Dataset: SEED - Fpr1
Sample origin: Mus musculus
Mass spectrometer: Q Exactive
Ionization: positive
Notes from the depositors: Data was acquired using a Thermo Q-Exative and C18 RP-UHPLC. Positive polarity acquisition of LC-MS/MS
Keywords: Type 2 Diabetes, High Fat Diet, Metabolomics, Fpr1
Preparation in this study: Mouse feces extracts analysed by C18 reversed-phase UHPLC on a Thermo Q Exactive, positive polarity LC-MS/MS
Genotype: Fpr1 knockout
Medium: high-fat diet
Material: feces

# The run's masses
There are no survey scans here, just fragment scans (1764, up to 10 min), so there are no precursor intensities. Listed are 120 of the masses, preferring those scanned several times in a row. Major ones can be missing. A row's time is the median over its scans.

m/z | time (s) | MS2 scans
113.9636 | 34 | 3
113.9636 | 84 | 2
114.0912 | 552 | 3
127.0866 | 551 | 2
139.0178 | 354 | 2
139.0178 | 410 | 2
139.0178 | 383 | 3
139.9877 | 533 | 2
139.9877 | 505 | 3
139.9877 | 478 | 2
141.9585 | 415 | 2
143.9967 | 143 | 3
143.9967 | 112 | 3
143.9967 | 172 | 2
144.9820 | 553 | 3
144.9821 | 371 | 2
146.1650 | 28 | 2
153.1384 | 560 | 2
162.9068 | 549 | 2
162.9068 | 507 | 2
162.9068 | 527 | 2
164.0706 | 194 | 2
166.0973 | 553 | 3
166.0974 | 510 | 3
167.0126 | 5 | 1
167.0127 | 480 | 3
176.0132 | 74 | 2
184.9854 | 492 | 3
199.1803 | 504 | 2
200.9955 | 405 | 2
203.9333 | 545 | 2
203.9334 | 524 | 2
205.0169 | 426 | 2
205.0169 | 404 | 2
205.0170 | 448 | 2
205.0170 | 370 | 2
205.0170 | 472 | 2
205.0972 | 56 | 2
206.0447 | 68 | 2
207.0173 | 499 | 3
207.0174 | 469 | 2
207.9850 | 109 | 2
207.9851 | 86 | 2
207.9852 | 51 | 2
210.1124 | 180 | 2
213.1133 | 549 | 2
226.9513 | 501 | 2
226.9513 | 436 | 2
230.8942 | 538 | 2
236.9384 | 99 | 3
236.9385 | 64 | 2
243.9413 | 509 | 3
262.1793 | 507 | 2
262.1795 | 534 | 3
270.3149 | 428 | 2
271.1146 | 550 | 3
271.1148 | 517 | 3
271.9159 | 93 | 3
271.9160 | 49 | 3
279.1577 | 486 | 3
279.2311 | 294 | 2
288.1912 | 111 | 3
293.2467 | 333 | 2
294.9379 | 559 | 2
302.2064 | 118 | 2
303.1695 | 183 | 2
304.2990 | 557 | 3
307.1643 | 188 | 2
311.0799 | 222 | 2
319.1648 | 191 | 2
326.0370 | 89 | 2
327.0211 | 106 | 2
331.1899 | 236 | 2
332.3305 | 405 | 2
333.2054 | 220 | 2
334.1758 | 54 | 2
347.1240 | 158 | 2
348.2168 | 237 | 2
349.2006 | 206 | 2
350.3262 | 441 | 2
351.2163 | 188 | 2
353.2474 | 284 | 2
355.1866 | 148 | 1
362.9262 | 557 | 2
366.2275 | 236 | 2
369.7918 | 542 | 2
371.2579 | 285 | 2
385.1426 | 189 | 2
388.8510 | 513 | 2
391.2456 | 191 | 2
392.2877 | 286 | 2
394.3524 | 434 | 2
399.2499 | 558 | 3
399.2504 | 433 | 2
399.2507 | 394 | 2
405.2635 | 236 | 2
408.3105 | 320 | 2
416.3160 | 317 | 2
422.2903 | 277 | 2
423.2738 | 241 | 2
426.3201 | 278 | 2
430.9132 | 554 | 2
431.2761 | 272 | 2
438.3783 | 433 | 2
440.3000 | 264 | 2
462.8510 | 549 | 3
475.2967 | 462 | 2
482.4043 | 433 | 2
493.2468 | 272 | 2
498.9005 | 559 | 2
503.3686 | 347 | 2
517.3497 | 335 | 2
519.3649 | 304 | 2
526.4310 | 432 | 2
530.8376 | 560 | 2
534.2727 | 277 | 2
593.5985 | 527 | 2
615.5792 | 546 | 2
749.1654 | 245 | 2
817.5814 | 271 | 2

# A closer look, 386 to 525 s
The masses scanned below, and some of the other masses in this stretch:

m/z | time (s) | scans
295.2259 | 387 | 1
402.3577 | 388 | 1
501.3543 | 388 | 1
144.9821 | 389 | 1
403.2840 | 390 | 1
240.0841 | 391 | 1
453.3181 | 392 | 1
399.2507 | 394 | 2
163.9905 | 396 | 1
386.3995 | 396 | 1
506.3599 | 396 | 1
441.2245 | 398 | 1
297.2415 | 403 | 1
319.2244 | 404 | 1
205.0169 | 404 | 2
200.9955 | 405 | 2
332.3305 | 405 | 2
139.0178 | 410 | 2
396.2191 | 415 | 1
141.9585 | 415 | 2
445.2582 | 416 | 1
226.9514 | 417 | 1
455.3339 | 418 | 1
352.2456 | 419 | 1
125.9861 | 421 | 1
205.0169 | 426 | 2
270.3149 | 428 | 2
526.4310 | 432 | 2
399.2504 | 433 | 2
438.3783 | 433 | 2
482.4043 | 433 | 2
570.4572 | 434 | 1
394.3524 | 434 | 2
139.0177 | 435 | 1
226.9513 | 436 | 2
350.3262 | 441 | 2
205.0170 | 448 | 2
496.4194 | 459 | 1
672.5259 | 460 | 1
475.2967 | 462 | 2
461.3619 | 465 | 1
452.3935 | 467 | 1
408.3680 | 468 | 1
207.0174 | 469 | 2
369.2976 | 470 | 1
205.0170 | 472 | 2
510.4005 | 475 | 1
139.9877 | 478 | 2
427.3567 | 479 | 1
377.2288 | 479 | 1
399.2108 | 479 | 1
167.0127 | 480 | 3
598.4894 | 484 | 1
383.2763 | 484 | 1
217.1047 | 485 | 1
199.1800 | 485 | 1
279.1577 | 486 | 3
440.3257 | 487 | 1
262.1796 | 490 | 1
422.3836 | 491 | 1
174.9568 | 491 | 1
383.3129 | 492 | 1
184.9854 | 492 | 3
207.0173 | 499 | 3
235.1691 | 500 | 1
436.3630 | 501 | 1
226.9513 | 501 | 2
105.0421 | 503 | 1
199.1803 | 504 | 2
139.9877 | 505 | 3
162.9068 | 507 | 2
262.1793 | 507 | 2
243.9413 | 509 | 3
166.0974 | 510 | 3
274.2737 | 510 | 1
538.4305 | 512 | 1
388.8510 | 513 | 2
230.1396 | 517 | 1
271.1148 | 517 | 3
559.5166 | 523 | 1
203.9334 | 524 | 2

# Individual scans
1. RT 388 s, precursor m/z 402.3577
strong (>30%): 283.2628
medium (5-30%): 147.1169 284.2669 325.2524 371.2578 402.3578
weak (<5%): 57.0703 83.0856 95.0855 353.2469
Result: [M]+ of C23H48NO4; a weak lead is 2-hexadecanoyloxyethyl-bis(2-hydroxyethyl)-methylazanium, CCCCCCCCCCCCCCCC(=O)OCC[N+](C)(CCO)CCO or something close to it. This scan alone may not settle the call.
Fragment ions: m/z 57.0703 C4H9+; m/z 95.0855 C7H11+; m/z 147.1169 C11H15+; m/z 283.2628 C18H35O2+; m/z 402.3578 precursor

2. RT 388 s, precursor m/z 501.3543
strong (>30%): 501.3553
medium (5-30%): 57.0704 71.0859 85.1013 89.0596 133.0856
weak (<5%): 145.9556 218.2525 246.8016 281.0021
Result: Likely formula C29H50O5 ([M+Na]+, ion C29H50NaO5+). Another ion of the same compound would help confirm this.
Fragment ions: m/z 57.0704 C4H9+; m/z 71.0859 C5H11+; m/z 85.1013 C6H13+; m/z 501.3553 precursor

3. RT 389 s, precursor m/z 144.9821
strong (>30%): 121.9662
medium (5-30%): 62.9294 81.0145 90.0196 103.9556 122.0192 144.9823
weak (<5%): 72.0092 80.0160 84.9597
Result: Likely inorganic or metal-containing ion. This scan alone may not settle the call.

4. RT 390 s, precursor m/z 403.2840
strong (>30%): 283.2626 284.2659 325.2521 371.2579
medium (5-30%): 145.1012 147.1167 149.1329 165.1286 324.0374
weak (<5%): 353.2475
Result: Likely formula C25H38O4 ([M+H]+, ion C25H39O4+). Likely class: Steroids and steroid derivatives.
Chance of each structure for C25H38O4 [M+H]+: COC(=O)CCC(C)C1CCC2C3CCC4CC(=O)CCC4(C)C3CC(=O)C12C (0.22); 5beta-Cholanic acid 3,7-dione methyl ester, COC(=O)CCC(C)C1CCC2C3C(=O)CC4CC(=O)CCC4(C)C3CCC12C (0.15); COC(=O)CCC(C)C1CCC2C3C(=O)CC4CCCCC4(C)C3CC(=O)C12C (0.03); something else (0.60)
Fragment ions: m/z 145.1012 C11H13+; m/z 147.1167 C11H15+; m/z 149.1329 C11H17+; m/z 283.2626 C18H35O2+; m/z 325.2521 C23H33O+; m/z 353.2475 C24H33O2+; m/z 371.2579 C24H35O3+

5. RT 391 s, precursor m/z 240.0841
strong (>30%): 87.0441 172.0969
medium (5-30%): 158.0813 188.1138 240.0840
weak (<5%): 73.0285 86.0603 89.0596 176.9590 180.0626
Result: Likely formula C9H15NO5 ([M+Na]+, ion C9H15NNaO5+). Another ion of the same compound would help confirm this.
Fragment ions: m/z 86.0603 C4H8NO+; m/z 87.0441 C4H7O2+; m/z 158.0813 C7H12NO3+; m/z 172.0969 C8H14NO3+; m/z 240.0840 precursor

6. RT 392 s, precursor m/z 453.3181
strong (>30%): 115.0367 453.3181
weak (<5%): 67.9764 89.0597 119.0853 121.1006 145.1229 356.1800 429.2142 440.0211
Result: Composition C24H46NaO6+; not identified further. This scan alone may not settle the call.
Fragment ions: m/z 115.0367 C3H8NaO3+; m/z 119.0853 C9H11+; m/z 121.1006 C9H13+; m/z 145.1229 C8H17O2+; m/z 453.3181 precursor

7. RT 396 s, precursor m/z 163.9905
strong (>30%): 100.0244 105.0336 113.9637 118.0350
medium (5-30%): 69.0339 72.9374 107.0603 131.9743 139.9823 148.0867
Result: Likely iron adduct ion: FeC5H6N3+.

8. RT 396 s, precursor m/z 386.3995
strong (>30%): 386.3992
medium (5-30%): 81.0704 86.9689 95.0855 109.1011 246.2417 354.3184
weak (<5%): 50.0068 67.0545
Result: Likely formula C24H51NO2 ([M+H]+, ion C24H52NO2+).
Fragment ions: m/z 67.0545 C5H7+; m/z 81.0704 C6H9+; m/z 95.0855 C7H11+; m/z 109.1011 C8H13+; m/z 246.2417 C14H32NO2+; m/z 386.3992 precursor

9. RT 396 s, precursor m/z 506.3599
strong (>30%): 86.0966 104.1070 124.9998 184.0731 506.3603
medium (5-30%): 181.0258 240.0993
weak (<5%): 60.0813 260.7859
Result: A weak lead: LPC O-18:2, C26H52NO6P, [M+H]+.
Fragment ions: m/z 60.0813 C3H10N+; m/z 86.0966 C5H12N+; m/z 104.1070 C5H14NO+; m/z 124.9998 C2H6O4P+; m/z 181.0258 C5H10O5P+; m/z 184.0731 C5H15NO4P+; m/z 240.0993 C8H19NO5P+; m/z 506.3603 precursor

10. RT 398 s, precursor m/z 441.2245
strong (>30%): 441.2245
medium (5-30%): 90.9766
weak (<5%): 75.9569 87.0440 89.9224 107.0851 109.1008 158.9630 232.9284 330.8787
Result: Ion formula probably C24H34NaO6+. This scan alone may not settle the call.

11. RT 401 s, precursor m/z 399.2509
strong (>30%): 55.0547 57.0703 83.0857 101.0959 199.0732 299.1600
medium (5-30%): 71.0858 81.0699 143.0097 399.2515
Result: Likely Tri(butoxyethyl)phosphate, CCCCOCCOP(=O)(OCCOCCCC)OCCOCCCC (C18H39O7P, [M+H]+). Likely class: Organic phosphoric acids and derivatives.
Chance of each structure for C18H39O7P [M+H]+: Tri(butoxyethyl)phosphate, CCCCOCCOP(=O)(OCCOCCCC)OCCOCCCC (0.75); something else (0.25)
Fragment ions: m/z 55.0547 C4H7+; m/z 57.0703 C4H9+; m/z 71.0858 C5H11+; m/z 81.0699 C6H9+; m/z 83.0857 C6H11+; m/z 101.0959 C6H13O+; m/z 143.0097 C2H8O5P+; m/z 199.0732 C6H16O5P+; m/z 399.2515 precursor

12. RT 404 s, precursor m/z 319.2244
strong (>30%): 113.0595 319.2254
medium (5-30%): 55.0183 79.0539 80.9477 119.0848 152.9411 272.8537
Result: Ion formula probably C18H32NaO3+. This scan alone may not settle the call.
Fragment ions: m/z 55.0183 C3H3O+; m/z 79.0539 C6H7+; m/z 113.0595 C6H9O2+; m/z 119.0848 C9H11+; m/z 319.2254 precursor

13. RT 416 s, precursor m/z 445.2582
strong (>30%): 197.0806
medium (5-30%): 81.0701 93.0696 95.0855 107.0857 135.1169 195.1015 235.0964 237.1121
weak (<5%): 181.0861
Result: Ion formula probably C26H37O6+.
Fragment ions: m/z 81.0701 C6H9+; m/z 93.0696 C7H9+; m/z 95.0855 C7H11+; m/z 107.0857 C8H11+; m/z 135.1169 C10H15+; m/z 181.0861 C10H13O3+; m/z 195.1015 C11H15O3+; m/z 197.0806 C10H13O4+; m/z 235.0964 C13H15O4+; m/z 237.1121 C13H17O4+

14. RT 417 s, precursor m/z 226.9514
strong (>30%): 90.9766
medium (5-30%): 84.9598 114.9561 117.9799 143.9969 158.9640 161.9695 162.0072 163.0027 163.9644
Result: Likely salt cluster ion.

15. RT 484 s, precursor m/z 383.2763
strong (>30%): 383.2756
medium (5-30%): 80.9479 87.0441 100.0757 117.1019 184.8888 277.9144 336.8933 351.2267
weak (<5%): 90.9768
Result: Composition C20H40NaO5+; not identified further. Another ion of the same compound would help confirm this.

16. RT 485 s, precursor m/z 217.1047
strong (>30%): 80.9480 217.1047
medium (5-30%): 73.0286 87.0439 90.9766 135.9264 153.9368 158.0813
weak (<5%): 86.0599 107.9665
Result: Likely inorganic or metal-containing ion.

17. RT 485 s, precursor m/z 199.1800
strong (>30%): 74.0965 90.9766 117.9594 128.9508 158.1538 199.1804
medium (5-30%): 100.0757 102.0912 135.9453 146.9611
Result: Ion formula probably C11H23N2O+.
Fragment ions: m/z 74.0965 C4H12N+; m/z 100.0757 C5H10NO+; m/z 102.0912 C5H12NO+; m/z 158.1538 C9H20NO+; m/z 199.1804 precursor

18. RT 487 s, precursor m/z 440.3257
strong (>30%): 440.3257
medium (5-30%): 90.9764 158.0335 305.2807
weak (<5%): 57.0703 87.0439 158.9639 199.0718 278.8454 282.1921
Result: By mass alone: 87.0439 C4H7O2+, 57.0703 C4H9+.

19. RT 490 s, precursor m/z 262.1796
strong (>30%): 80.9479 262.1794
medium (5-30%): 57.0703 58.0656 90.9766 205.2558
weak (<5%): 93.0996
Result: Composition C16H24NO2+; not identified further. This scan alone may not settle the call.

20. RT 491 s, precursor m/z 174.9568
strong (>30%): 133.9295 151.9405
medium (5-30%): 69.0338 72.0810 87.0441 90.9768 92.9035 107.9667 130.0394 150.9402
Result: Likely inorganic or metal-containing ion.

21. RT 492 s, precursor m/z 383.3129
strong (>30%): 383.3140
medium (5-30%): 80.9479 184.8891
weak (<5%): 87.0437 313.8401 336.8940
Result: Composition C21H44NaO4+; not identified further. Another ion of the same compound would help confirm this.

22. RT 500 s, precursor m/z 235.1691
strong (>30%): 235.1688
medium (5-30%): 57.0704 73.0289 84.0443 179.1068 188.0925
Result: Likely formula C15H22O2 ([M+H]+, ion C15H23O2+).
Chance of each structure for C15H22O2 [M+H]+: 3,5-Ditert-butyl-4-hydroxybenzaldehyde, CC(C)(C)c1cc(C=O)cc(C(C)(C)C)c1O (0.32); 3,5-Di-tert-butylsalicylaldehyde, CC(C)(C)c1cc(C=O)c(O)c(C(C)(C)C)c1 (0.09); butan-2-yl 4-tert-butylbenzoate, CCC(C)OC(=O)c1ccc(C(C)(C)C)cc1 (0.05); something else (0.54)
Fragment ions: m/z 57.0704 C4H9+; m/z 73.0289 C3H5O2+; m/z 179.1068 C11H15O2+; m/z 235.1688 precursor

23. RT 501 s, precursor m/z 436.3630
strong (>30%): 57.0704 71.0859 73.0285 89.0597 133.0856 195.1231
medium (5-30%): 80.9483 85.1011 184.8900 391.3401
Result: Likely formula C23H46O6 ([M+NH4]+, ion C23H50NO6+). Likely class: Carboxylic acids and derivatives.
Chance of each structure for C23H46O6 [M+NH4]+: CCCCCCCCCCCCCCOCCOCCOCCOCCOC=O (in silico) (0.21); something else (0.79)
Fragment ions: m/z 57.0704 C4H9+; m/z 71.0859 C5H11+; m/z 73.0285 C3H5O2+; m/z 85.1011 C6H13+; m/z 195.1231 C8H19O5+; m/z 391.3401 C22H47O5+

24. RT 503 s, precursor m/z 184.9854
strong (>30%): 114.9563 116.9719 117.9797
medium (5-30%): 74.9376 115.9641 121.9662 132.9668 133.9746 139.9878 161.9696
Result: Likely inorganic or metal-containing ion.

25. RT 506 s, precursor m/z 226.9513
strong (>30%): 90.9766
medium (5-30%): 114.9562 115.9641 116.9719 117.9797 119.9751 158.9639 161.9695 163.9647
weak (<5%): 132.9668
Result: Likely salt cluster ion.

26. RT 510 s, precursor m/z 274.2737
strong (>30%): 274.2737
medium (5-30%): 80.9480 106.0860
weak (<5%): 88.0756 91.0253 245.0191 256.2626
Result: Composition C16H36NO2+; not identified further.

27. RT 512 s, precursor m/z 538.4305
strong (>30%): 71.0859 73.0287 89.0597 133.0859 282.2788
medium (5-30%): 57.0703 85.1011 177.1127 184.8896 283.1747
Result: Ion formula probably C28H60NO8+.
Fragment ions: m/z 57.0703 C4H9+; m/z 71.0859 C5H11+; m/z 73.0287 C3H5O2+; m/z 85.1011 C6H13+; m/z 282.2788 C18H36NO+; m/z 283.1747 C12H27O7+

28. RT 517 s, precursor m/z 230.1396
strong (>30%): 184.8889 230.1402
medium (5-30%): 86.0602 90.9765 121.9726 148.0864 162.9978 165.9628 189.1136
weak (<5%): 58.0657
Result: Ion formula probably C12H16N5+. Another ion of the same compound would help confirm this.

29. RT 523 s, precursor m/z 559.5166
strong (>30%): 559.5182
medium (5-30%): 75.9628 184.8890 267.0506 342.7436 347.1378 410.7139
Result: Likely inorganic or metal-containing ion.

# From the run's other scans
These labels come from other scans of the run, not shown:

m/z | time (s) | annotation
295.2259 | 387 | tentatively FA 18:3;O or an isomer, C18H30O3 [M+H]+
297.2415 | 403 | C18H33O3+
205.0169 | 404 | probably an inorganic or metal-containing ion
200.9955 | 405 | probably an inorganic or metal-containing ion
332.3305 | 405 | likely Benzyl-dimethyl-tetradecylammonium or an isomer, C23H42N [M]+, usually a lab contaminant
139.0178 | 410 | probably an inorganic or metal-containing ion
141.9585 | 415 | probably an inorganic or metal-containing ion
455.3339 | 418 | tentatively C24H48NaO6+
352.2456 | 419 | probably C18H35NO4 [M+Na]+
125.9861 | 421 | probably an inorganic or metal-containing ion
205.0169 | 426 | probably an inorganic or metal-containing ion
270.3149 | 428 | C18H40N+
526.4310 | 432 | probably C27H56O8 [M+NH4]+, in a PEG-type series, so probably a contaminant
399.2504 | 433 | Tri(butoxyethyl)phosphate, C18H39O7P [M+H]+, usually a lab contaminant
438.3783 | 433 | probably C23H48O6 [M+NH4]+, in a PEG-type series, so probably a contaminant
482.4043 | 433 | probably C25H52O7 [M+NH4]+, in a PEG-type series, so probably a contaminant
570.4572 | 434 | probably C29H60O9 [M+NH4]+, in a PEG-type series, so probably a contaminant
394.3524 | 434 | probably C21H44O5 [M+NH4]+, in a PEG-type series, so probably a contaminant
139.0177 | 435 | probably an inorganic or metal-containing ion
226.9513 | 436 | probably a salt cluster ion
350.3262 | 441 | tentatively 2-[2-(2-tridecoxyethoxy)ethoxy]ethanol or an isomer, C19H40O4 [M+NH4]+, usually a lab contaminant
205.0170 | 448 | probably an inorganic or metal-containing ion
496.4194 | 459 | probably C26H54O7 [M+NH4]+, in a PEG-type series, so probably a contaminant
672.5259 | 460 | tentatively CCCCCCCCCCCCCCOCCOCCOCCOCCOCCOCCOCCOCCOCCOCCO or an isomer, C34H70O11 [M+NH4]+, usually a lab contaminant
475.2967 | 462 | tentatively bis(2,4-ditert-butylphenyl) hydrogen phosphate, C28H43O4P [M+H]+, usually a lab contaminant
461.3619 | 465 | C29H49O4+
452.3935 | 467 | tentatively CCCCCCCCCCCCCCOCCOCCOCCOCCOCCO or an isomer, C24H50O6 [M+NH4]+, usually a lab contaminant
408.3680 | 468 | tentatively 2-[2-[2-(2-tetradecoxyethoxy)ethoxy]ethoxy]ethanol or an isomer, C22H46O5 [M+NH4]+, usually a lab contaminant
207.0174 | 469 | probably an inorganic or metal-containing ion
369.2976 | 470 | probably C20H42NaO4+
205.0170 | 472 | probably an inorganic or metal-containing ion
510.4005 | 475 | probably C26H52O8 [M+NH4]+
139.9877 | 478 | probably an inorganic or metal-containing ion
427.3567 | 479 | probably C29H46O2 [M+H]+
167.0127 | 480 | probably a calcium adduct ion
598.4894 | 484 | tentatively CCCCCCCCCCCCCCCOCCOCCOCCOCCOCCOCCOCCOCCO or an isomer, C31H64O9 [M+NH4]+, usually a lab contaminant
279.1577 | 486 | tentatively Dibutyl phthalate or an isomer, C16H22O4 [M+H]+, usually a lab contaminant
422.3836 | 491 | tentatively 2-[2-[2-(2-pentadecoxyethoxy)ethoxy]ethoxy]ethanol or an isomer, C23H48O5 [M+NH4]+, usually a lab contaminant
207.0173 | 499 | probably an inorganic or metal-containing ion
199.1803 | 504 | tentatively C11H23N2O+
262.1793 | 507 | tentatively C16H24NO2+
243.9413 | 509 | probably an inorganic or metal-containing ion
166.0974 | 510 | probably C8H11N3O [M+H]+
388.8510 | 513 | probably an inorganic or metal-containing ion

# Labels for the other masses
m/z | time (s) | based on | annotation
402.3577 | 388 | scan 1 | tentatively 2-hexadecanoyloxyethyl-bis(2-hydroxyethyl)-methylazanium or an isomer, C23H48NO4 [M]+, usually a lab contaminant
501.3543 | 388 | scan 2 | probably C29H50O5 [M+Na]+
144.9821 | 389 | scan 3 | probably an inorganic or metal-containing ion
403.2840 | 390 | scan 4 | probably C25H38O4 [M+H]+
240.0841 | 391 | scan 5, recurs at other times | probably C9H15NO5 [M+Na]+ (perhaps background, or a peak's tail)
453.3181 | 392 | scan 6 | probably C24H46NaO6+
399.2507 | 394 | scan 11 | likely Tri(butoxyethyl)phosphate, C18H39O7P [M+H]+, usually a lab contaminant
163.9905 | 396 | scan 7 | probably an iron adduct ion
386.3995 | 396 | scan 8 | probably C24H51NO2 [M+H]+
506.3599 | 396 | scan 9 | tentatively LPC O-18:2, C26H52NO6P [M+H]+
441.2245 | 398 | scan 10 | tentatively C24H34NaO6+
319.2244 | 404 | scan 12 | tentatively C18H32NaO3+
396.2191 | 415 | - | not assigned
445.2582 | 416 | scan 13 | tentatively C26H37O6+
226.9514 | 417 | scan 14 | probably a salt cluster ion
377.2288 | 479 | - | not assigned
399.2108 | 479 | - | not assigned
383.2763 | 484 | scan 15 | probably C20H40NaO5+
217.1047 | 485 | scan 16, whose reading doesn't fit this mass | not assigned
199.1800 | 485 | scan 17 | tentatively C11H23N2O+
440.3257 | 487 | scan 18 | not assigned
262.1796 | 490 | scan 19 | probably C16H24NO2+
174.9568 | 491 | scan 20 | probably an inorganic or metal-containing ion
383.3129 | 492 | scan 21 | probably C21H44NaO4+
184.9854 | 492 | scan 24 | probably an inorganic or metal-containing ion
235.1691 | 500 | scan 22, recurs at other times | probably C15H22O2 [M+H]+ (perhaps background, or a peak's tail)
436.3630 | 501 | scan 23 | probably C23H46O6 [M+NH4]+
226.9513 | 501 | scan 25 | probably a salt cluster ion
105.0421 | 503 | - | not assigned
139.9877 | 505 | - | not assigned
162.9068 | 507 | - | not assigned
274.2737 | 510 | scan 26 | probably C16H36NO2+
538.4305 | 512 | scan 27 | tentatively C28H60NO8+
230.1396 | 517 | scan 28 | tentatively C12H16N5+
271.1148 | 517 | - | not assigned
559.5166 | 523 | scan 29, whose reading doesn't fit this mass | not assigned
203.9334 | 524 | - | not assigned